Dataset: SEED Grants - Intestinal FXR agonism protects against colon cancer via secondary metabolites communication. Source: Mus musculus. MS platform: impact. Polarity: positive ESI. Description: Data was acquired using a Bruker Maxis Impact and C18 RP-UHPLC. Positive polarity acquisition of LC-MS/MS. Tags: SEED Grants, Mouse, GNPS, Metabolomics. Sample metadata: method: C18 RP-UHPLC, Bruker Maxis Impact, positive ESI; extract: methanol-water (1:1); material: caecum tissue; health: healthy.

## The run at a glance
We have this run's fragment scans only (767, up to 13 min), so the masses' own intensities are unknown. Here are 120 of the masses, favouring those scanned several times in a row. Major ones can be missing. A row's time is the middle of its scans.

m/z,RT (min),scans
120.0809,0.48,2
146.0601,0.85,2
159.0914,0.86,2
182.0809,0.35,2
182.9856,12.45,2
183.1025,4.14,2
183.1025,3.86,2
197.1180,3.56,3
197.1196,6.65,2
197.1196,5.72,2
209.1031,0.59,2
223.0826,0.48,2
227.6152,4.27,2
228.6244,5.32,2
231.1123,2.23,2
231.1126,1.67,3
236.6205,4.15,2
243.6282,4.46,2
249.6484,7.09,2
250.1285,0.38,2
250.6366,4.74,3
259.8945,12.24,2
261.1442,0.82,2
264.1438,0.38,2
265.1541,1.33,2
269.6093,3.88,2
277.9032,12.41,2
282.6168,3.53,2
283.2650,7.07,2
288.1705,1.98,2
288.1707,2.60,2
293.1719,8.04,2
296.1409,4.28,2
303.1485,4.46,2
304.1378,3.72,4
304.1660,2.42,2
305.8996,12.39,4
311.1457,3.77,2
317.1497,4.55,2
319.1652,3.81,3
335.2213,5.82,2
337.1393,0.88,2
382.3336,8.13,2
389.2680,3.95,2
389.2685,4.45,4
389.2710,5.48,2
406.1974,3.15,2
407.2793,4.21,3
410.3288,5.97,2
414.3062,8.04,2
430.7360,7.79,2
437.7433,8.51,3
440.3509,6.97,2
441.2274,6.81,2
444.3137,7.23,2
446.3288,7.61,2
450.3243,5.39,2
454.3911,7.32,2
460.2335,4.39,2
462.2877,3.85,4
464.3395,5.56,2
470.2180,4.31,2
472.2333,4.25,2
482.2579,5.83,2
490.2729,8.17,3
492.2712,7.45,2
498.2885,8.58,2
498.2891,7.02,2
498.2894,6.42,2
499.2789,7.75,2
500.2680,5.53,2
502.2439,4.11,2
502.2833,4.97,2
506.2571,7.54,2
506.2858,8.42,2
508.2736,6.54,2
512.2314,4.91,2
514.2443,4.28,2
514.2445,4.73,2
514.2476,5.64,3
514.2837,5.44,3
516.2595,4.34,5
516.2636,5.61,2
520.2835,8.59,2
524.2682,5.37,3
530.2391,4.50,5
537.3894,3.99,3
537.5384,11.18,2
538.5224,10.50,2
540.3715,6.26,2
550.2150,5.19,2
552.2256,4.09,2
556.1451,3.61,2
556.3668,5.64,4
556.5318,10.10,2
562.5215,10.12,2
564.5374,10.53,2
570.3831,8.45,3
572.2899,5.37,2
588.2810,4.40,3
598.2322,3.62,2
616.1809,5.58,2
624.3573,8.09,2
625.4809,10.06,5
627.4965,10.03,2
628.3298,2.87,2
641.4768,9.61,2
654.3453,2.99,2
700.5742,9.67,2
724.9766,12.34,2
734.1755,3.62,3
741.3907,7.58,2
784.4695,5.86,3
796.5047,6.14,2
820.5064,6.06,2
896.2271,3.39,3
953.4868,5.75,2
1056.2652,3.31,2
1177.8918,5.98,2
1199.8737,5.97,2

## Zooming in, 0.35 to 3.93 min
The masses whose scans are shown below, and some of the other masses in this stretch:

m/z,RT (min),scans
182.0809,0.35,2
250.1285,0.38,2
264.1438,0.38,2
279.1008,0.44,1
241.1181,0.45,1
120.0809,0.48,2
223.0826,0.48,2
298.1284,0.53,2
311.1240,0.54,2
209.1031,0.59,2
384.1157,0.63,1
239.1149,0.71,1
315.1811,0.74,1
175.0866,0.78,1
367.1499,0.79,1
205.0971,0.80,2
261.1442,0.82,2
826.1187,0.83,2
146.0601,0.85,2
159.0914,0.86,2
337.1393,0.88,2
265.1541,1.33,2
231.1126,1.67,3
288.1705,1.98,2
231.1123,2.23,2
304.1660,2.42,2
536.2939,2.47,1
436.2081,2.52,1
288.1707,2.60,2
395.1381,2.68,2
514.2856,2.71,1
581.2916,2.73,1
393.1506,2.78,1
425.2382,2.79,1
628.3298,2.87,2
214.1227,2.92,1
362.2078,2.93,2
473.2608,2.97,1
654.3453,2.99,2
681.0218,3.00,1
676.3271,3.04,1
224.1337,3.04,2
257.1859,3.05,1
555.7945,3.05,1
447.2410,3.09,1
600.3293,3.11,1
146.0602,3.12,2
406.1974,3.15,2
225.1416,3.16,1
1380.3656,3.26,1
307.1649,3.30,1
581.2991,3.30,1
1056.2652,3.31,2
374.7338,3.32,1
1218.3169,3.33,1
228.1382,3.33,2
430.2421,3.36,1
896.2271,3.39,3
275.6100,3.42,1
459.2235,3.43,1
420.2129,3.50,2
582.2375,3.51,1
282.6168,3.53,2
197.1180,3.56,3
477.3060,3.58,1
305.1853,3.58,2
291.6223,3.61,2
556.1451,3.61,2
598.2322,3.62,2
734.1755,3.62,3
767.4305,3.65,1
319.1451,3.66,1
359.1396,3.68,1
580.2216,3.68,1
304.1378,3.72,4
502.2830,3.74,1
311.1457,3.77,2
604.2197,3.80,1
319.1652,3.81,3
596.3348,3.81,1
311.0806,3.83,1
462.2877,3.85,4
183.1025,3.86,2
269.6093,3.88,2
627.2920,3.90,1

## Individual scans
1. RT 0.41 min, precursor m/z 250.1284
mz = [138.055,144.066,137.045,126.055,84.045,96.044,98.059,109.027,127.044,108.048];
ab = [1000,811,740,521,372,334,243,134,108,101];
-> [M+H]+ of C10H19NO6; best candidate, uncertain: CCOC1OC(CO)C(O)C(O)C1NC(C)=O. Class: Organooxygen compounds.
Annotated peaks: 84.045 C4H6NO+; 96.044 C5H6NO+; 98.059 C5H8NO+; 126.055 C6H8NO2+; 137.045 C4H9O5+; 138.055 C7H8NO2+; 144.066 C6H10NO3+
Ranked candidates for C10H19NO6 [M+H]+: CCOC1OC(CO)C(O)C(O)C1NC(C)=O 0.59; COC1OC(CO)C(O)C(OC)C1NC(C)=O 0.05; something else 0.36

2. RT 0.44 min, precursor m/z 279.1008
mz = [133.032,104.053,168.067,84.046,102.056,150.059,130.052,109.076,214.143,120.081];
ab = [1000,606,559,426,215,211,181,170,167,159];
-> Likely gamma-Glutamylmethionine, CSCCC(NC(=O)CCC(N)C(=O)O)C(=O)O (C10H18N2O5S, [M+H]+). Class: Carboxylic acids and derivatives.
Annotated peaks: 84.046 C4H6NO+; 102.056 C4H8NO2+ (*CCC(N)C(=O)O); 104.053 C4H10NS+; 109.076 C6H9N2+; 120.081 C8H10N+; 130.052 C5H8NO3+ (*C(=O)CCC(N)C(=O)O); 133.032 C5H9O2S+ (*C(CCSC)C(=O)O); 150.059 C5H12NO2S+ (*NC(CCSC)C(=O)O); 168.067 C8H10NO3+
Ranked candidates for C10H18N2O5S [M+H]+: gamma-Glutamylmethionine, CSCCC(NC(=O)CCC(N)C(=O)O)C(=O)O 0.74; something else 0.26

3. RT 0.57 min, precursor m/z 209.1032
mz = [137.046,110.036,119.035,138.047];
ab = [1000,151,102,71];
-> Ion C9H13N4O2+, likely [M+H]+ of C9H12N4O2; structure open. Class: Imidazopyrimidines.
Annotated peaks: 110.036 C4H4N3O+; 119.035 C5H3N4+; 137.046 C5H5N4O+

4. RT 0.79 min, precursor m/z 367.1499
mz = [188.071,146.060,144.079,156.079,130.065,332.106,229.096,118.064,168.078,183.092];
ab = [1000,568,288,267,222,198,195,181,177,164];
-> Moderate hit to 1-beta-D-Glucopyranosyl-L-tryptophan, NC(Cc1cn(C2OC(CO)C(O)C(O)C2O)c2ccccc12)C(=O)O; C17H22N2O7 as [M+H]+. The formula is firmer than the structure. Class: Nucleosides, nucleotides, and analogues / Nucleoside and nucleotide analogues.
Annotated peaks: 118.064 C8H8N+; 130.065 C9H8N+; 146.060 C9H8NO+; 183.092 C12H11N2+; 188.071 C11H10NO2+

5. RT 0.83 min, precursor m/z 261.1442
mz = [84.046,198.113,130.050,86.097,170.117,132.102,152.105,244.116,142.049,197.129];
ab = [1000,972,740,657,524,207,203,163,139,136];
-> [M+H]+ of C11H20N2O5; probably gamma-Glutamylleucine, CC(C)CC(NC(=O)CCC(N)C(=O)O)C(=O)O or a near isomer. Class: Carboxylic acids and derivatives.
Annotated peaks: 84.046 C4H6NO+; 86.097 C5H12N+; 130.050 C5H8NO3+; 132.102 C6H14NO2+; 142.049 C6H8NO3+; 197.129 C10H17N2O2+; 198.113 C10H16NO3+
Ranked candidates for C11H20N2O5 [M+H]+: gamma-Glutamylleucine, CC(C)CC(NC(=O)CCC(N)C(=O)O)C(=O)O 0.46; gamma-Glu-Ile, CCC(C)C(NC(=O)CCC(N)C(=O)O)C(=O)O 0.05; CC(C)CC(NC(CCC(N)=O)C(=O)O)C(=O)O 0.04; Glu-Leu, CC(C)CC(NC(=O)C(N)CCC(=O)O)C(=O)O 0.03; something else 0.42

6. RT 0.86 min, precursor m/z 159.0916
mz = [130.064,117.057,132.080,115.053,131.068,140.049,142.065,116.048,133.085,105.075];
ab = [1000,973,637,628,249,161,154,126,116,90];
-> Ion C10H11N2+, likely [M+H]+ of C10H10N2; structure open. Class: Indoles and derivatives. A better scan would help confirm this.
Annotated peaks: 130.064 C9H8N+; 132.080 C9H10N+; 142.065 C10H8N+
Ranked candidates for C10H10N2 [M+H]+: 1,2,3,4-tetrahydropyrrolo[2,3-b]indole, c1ccc2c3c([nH]c2c1)NCC3 0.35; 3-(aziridin-2-yl)-1H-indole, c1ccc2c(C3CN3)c[nH]c2c1 0.13; 2-(1H-indol-3-yl)ethanimine, N=CCc1c[nH]c2ccccc12 0.07; something else 0.45

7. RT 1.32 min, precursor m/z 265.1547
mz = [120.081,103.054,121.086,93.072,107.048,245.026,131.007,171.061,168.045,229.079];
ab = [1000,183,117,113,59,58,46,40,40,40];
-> Ion C14H21N2O3+, likely [M+H]+ of C14H20N2O3; structure open. A better scan would help confirm this.
Annotated peaks: 103.054 C8H7+; 120.081 C8H10N+

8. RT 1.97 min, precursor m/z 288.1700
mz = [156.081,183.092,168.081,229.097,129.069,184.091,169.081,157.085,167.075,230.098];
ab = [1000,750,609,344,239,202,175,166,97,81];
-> Tentative composition C16H22N3O2+.
Annotated peaks: 129.069 C10H9+; 156.081 C11H10N+; 168.081 C12H10N+; 183.092 C12H11N2+; 229.097 C13H13N2O2+

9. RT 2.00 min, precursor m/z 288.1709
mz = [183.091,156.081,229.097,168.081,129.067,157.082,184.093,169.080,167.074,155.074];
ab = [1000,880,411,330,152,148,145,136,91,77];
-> Tentative composition C16H22N3O2+.
Annotated peaks: 129.067 C5H9N2O2+; 156.081 C11H10N+; 168.081 C12H10N+; 183.091 C12H11N2+; 229.097 C13H13N2O2+

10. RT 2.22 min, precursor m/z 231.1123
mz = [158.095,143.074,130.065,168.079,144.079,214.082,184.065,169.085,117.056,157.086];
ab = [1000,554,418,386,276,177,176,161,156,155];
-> Ion formula C13H15N2O2+; adduct and structure open. A better scan would help confirm this.

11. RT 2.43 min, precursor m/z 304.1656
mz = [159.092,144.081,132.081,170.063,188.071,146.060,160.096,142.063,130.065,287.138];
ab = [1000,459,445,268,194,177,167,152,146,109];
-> Ion C16H22N3O3+, likely [M+H]+ of C16H21N3O3; structure open. Class: Carboxylic acids and derivatives.
Annotated peaks: 130.065 C9H8N+; 132.081 C9H10N+; 144.081 C10H10N+; 146.060 C9H8NO+; 159.092 C10H11N2+; 188.071 C11H10NO2+; 287.138 C16H19N2O3+
Ranked candidates for C16H21N3O3 [M+H]+: tryptophylvaline, CC(C)C(NC(=O)C(N)Cc1c[nH]c2ccccc12)C(=O)O 0.61; something else 0.39

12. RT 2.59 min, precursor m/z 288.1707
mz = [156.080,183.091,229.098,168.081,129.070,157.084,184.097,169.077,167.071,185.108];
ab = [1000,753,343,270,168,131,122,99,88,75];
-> Tentative composition C16H22N3O2+.
Annotated peaks: 129.070 C10H9+; 156.080 C11H10N+; 168.081 C12H10N+; 169.077 C11H9N2+; 183.091 C12H11N2+; 185.108 C12H13N2+; 229.098 C13H13N2O2+

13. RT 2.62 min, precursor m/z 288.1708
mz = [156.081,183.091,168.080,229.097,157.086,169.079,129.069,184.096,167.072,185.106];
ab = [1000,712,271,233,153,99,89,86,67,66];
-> Tentative composition C16H22N3O2+.
Annotated peaks: 156.081 C11H10N+; 168.080 C12H10N+; 183.091 C12H11N2+; 229.097 C13H13N2O2+

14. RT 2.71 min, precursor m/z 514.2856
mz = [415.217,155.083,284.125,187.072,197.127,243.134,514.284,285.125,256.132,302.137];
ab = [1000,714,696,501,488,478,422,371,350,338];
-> Ion C23H40N5O8+, likely [M+H]+ of C23H39N5O8; structure open. A better scan would help confirm this.
Annotated peaks: 155.083 C7H11N2O2+; 187.072 C7H11N2O4+; 243.134 C11H19N2O4+; 284.125 C12H18N3O5+; 302.137 C12H20N3O6+; 415.217 C18H31N4O7+; 514.284 precursor

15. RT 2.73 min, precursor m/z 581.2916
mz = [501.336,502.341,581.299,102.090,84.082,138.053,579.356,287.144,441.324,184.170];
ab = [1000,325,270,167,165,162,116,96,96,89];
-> Mass differences fit SO3 to 501.336. Fragments with one fitting formula: 84.082 C5H10N+. Often a marker: 84.082 (lysine or pipecolate immonium); isomers are possible.

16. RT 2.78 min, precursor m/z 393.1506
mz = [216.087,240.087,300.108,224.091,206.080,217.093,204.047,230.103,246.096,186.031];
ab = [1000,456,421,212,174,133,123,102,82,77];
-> Tentative composition C16H21N6O6+. A better scan would help confirm this.
Ranked candidates for C16H20N6O6 [M+H]+: COC(=O)NC(C(=O)OC)C(O)Cc1c(C)nc2n(C)c3nc[nH]c3c(=O)n12 0.41; something else 0.59

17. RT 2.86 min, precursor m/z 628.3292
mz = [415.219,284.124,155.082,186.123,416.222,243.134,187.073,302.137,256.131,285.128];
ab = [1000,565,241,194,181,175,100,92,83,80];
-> Ion C27H46N7O10+, likely [M+H]+ of C27H45N7O10; structure open.
Annotated peaks: 155.082 C7H11N2O2+; 243.134 C11H19N2O4+
Ranked candidates for C27H45N7O10 [M+H]+: CCC(C)C(NC(=O)C(CCC(=O)O)NC(=O)CNC(=O)C1CCCN1C(=O)C(NC(=O)C(N)CC(N)=O)C(C)C)C(=O)O (in silico) 0.08; CC(C)CC(NC(=O)C(CCC(=O)O)NC(=O)CNC(=O)C1CCCN1C(=O)C(NC(=O)C(N)CC(N)=O)C(C)C)C(=O)O (in silico) 0.03; something else 0.89

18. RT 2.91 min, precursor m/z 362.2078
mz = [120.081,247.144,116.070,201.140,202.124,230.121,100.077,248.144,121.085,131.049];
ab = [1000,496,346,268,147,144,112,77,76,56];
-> [M+H]+ of C19H27N3O4; a weak lead is Val-Phe-Pro, CC(C)C(N)C(=O)NC(Cc1ccccc1)C(=O)N1CCCC1C(=O)O or something close to it. Class: Carboxylic acids and derivatives.
Annotated peaks: 100.077 C5H10NO+; 116.070 C5H10NO2+; 120.081 C8H10N+; 131.049 C9H7O+; 201.140 C13H17N2+; 202.124 C13H16NO+; 247.144 C14H19N2O2+; 248.144 C18H18N+
Ranked candidates for C19H27N3O4 [M+H]+: Val-Phe-Pro, CC(C)C(N)C(=O)NC(Cc1ccccc1)C(=O)N1CCCC1C(=O)O 0.07; Phe-Val-Pro, CC(C)C(NC(=O)C(N)Cc1ccccc1)C(=O)N1CCCC1C(=O)O 0.05; something else 0.88

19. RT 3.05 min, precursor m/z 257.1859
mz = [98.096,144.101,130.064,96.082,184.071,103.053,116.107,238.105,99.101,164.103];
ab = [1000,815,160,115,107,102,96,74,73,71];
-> Ion C13H25N2O3+, likely [M+H]+ of C13H24N2O3; structure open. Class: Carboxylic acids and derivatives.
Annotated peaks: 96.082 C6H10N+; 98.096 C6H12N+; 116.107 C6H14NO+; 130.064 C9H8N+; 144.101 C7H14NO2+

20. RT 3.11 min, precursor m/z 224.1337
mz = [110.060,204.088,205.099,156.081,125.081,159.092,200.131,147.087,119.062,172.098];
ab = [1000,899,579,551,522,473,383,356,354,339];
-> Unassigned.

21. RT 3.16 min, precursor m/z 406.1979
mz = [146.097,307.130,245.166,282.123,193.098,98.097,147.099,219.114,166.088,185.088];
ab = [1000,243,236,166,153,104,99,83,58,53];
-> Ion C20H28N3O6+, likely [M+H]+ of C20H27N3O6; structure open. A better scan would help confirm this.
Annotated peaks: 98.097 C6H12N+; 146.097 C10H12N+; 166.088 C9H12NO2+; 193.098 C10H13N2O2+; 219.114 C12H15N2O2+; 245.166 C15H21N2O+; 307.130 C15H19N2O5+
Ranked candidates for C20H27N3O6 [M+H]+: Febarbamate, CCCCOCC(CN1C(=O)NC(=O)C(CC)(c2ccccc2)C1=O)OC(N)=O 0.30; something else 0.70

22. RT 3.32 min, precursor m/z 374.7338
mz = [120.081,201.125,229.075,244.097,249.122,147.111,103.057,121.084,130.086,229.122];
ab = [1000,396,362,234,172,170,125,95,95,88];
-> No annotation.

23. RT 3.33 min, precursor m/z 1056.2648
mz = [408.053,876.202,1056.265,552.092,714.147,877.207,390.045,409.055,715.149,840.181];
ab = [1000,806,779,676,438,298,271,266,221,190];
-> Mass differences fit C6H12O6 to 876.202.

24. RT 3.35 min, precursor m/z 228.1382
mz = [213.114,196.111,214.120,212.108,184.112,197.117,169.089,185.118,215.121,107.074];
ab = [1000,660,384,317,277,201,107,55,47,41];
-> Ion C15H18NO+, likely [M+H]+ of C15H17NO; structure open.
Annotated peaks: 184.112 C13H14N+; 196.111 C14H14N+; 212.108 C14H14NO+

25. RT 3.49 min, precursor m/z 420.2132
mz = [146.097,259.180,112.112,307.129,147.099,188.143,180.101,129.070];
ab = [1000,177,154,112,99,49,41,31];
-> Tentative composition C21H30N3O6+.
Annotated peaks: 112.112 C7H14N+; 146.097 C10H12N+; 188.143 C13H18N+; 259.180 C16H23N2O+; 307.129 C15H19N2O5+

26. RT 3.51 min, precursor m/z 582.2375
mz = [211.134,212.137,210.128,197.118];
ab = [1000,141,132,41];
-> Ion formula C27H37N5NaO6S+; adduct and structure open. Another ion of the same compound would help confirm this.
Annotated peaks: 197.118 C11H17O3+; 211.134 C12H19O3+

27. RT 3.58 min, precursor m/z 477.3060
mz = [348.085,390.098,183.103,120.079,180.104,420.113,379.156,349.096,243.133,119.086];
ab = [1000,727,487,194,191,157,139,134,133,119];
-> Fragments with one fitting formula: 119.086 C9H11+.

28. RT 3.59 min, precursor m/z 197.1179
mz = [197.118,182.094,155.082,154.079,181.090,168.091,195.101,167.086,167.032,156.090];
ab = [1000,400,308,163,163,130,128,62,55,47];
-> Not annotated.

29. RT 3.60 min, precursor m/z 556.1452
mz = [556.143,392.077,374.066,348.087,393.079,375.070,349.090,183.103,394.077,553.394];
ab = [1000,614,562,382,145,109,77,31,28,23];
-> Formula candidates: C20H31NO15P+, score 0.18; C25H27NNaO12+, score 0.13; C27H26NO12+, score 0.08.

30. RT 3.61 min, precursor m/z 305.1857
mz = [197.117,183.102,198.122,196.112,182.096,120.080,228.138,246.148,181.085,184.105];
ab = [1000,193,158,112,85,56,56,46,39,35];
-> Tentative composition C17H25N2O3+. A better scan would help confirm this.
Annotated peaks: 120.080 C8H10N+; 183.102 C10H15O3+; 196.112 C14H14N+; 197.117 C11H17O3+; 228.138 C15H18NO+

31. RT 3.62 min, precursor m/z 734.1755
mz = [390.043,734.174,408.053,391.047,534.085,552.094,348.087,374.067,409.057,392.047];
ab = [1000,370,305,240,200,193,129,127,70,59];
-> Formula candidates: C36H32NO16+, score 0.29.

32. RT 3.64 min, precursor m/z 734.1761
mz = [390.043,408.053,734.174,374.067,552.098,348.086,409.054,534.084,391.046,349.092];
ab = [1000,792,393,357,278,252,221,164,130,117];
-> Formula candidates: C36H32NO16+, score 0.22.

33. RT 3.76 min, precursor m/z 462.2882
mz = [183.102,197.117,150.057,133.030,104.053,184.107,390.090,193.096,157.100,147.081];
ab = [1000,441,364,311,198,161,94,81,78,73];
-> Tentative composition C23H44NO6S+. A better scan would help confirm this.
Annotated peaks: 104.053 C4H10NS+; 147.081 C10H11O+; 183.102 C10H15O3+; 197.117 C11H17O3+

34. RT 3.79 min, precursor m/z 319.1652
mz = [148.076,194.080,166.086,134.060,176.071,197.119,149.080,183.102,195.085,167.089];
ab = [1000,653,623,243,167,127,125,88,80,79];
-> Ion C17H23N2O4+, likely [M+H]+ of C17H22N2O4; structure open.
Annotated peaks: 134.060 C8H8NO+; 148.076 C9H10NO+; 166.086 C9H12NO2+; 176.071 C10H10NO2+; 183.102 C10H15O3+; 194.080 C10H12NO3+; 197.119 C11H17O3+

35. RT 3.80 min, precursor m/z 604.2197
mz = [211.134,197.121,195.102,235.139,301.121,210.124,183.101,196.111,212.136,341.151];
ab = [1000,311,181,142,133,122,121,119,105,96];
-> Not annotated.

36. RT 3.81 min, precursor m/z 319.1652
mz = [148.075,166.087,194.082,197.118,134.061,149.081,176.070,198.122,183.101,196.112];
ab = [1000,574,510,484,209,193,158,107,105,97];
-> Ion C17H23N2O4+, likely [M+H]+ of C17H22N2O4; structure open.
Annotated peaks: 134.061 C8H8NO+; 148.075 C9H10NO+; 166.087 C9H12NO2+; 183.101 C10H15O3+; 194.082 C10H12NO3+; 196.112 C14H14N+; 197.118 C11H17O3+

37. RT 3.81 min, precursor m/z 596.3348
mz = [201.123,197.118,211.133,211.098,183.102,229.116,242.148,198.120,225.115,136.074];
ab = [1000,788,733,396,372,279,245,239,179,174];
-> Unknown.

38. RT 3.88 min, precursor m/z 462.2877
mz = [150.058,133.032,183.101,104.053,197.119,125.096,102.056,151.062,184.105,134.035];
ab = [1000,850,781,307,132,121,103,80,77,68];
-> Tentative composition C23H44NO6S+. A better scan would help confirm this.
Annotated peaks: 102.056 C4H8NO2+; 104.053 C4H10NS+; 125.096 C8H13O+; 133.032 C5H9O2S+; 150.058 C5H12NO2S+; 183.101 C10H15O3+; 197.119 C11H17O3+

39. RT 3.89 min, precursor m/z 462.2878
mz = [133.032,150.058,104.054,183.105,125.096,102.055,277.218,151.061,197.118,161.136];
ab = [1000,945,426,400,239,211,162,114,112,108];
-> Tentative composition C23H44NO6S+. A better scan would help confirm this.
Annotated peaks: 102.055 C4H8NO2+; 104.054 C4H10NS+; 125.096 C8H13O+; 133.032 C5H9O2S+; 150.058 C5H12NO2S+; 161.136 C9H21S+; 197.118 C11H17O3+; 277.218 C18H29O2+

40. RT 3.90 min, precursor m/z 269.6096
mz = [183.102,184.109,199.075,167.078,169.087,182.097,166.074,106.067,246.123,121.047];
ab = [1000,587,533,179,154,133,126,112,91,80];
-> Unknown.

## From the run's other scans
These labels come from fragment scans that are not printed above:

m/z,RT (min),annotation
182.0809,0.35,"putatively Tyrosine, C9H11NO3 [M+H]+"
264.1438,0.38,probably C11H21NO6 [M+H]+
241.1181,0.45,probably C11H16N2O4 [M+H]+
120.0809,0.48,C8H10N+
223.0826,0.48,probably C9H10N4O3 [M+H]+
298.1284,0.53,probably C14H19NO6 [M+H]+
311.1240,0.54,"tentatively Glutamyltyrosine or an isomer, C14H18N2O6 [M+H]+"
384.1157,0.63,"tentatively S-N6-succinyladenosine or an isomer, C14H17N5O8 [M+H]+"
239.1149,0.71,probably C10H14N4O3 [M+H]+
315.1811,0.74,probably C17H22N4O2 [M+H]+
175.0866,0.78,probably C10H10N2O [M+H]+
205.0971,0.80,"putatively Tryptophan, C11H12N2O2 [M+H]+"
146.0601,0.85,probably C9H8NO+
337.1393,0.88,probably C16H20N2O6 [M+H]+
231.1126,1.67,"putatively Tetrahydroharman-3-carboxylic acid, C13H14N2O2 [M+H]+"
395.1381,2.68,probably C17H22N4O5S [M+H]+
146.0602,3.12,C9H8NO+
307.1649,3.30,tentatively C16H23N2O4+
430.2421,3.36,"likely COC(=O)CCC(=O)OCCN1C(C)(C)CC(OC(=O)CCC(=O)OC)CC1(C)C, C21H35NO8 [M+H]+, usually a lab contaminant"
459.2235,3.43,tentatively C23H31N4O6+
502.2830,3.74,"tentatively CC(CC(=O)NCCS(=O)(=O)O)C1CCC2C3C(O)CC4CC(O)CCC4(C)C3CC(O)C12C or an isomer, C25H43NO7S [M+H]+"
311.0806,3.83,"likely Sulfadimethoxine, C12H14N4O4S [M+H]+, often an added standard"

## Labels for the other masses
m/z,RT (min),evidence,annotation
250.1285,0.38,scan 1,"tentatively CCOC1OC(CO)C(O)C(O)C1NC(C)=O, C10H19NO6 [M+H]+"
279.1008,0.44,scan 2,"likely gamma-Glutamylmethionine, C10H18N2O5S [M+H]+"
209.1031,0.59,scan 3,probably C9H12N4O2 [M+H]+
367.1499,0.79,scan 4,"tentatively 1-beta-D-Glucopyranosyl-L-tryptophan or an isomer, C17H22N2O7 [M+H]+"
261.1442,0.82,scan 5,"likely gamma-Glutamylleucine or an isomer, C11H20N2O5 [M+H]+"
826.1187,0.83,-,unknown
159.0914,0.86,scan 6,probably C10H10N2 [M+H]+
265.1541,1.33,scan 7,probably C14H20N2O3 [M+H]+
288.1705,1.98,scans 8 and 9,tentatively C16H22N3O2+
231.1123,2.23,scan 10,probably C13H15N2O2+
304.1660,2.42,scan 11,probably C16H21N3O3 [M+H]+
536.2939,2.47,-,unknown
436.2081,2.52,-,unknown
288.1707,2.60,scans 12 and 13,tentatively C16H22N3O2+
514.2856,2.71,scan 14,probably C23H39N5O8 [M+H]+
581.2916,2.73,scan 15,unknown
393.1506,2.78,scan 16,tentatively C16H21N6O6+
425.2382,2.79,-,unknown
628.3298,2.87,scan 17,probably C27H45N7O10 [M+H]+
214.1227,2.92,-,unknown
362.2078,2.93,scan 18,"tentatively Val-Phe-Pro or an isomer, C19H27N3O4 [M+H]+"
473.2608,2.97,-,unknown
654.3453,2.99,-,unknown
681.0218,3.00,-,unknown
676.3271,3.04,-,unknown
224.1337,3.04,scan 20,unknown
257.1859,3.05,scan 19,probably C13H24N2O3 [M+H]+
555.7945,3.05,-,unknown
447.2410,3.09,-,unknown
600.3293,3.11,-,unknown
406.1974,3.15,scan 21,probably C20H27N3O6 [M+H]+
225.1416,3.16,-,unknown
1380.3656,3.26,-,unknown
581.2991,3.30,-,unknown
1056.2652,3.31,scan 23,unknown
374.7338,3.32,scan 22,unknown
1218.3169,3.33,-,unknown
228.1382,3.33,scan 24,probably C15H17NO [M+H]+
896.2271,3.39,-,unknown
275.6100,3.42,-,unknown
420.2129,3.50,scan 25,tentatively C21H30N3O6+
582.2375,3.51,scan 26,probably C27H37N5NaO6S+
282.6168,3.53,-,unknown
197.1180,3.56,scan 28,unknown
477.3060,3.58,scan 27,unknown
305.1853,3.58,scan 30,tentatively C17H25N2O3+
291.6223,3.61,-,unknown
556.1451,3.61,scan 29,unknown
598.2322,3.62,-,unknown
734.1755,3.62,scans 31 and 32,unknown
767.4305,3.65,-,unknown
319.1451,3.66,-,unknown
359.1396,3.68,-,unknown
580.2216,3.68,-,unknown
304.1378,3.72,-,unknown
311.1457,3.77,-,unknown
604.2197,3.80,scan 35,unknown
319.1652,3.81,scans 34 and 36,probably C17H22N2O4 [M+H]+
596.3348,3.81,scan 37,unknown
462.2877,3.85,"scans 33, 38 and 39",tentatively C23H44NO6S+
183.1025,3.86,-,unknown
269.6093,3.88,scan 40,unknown
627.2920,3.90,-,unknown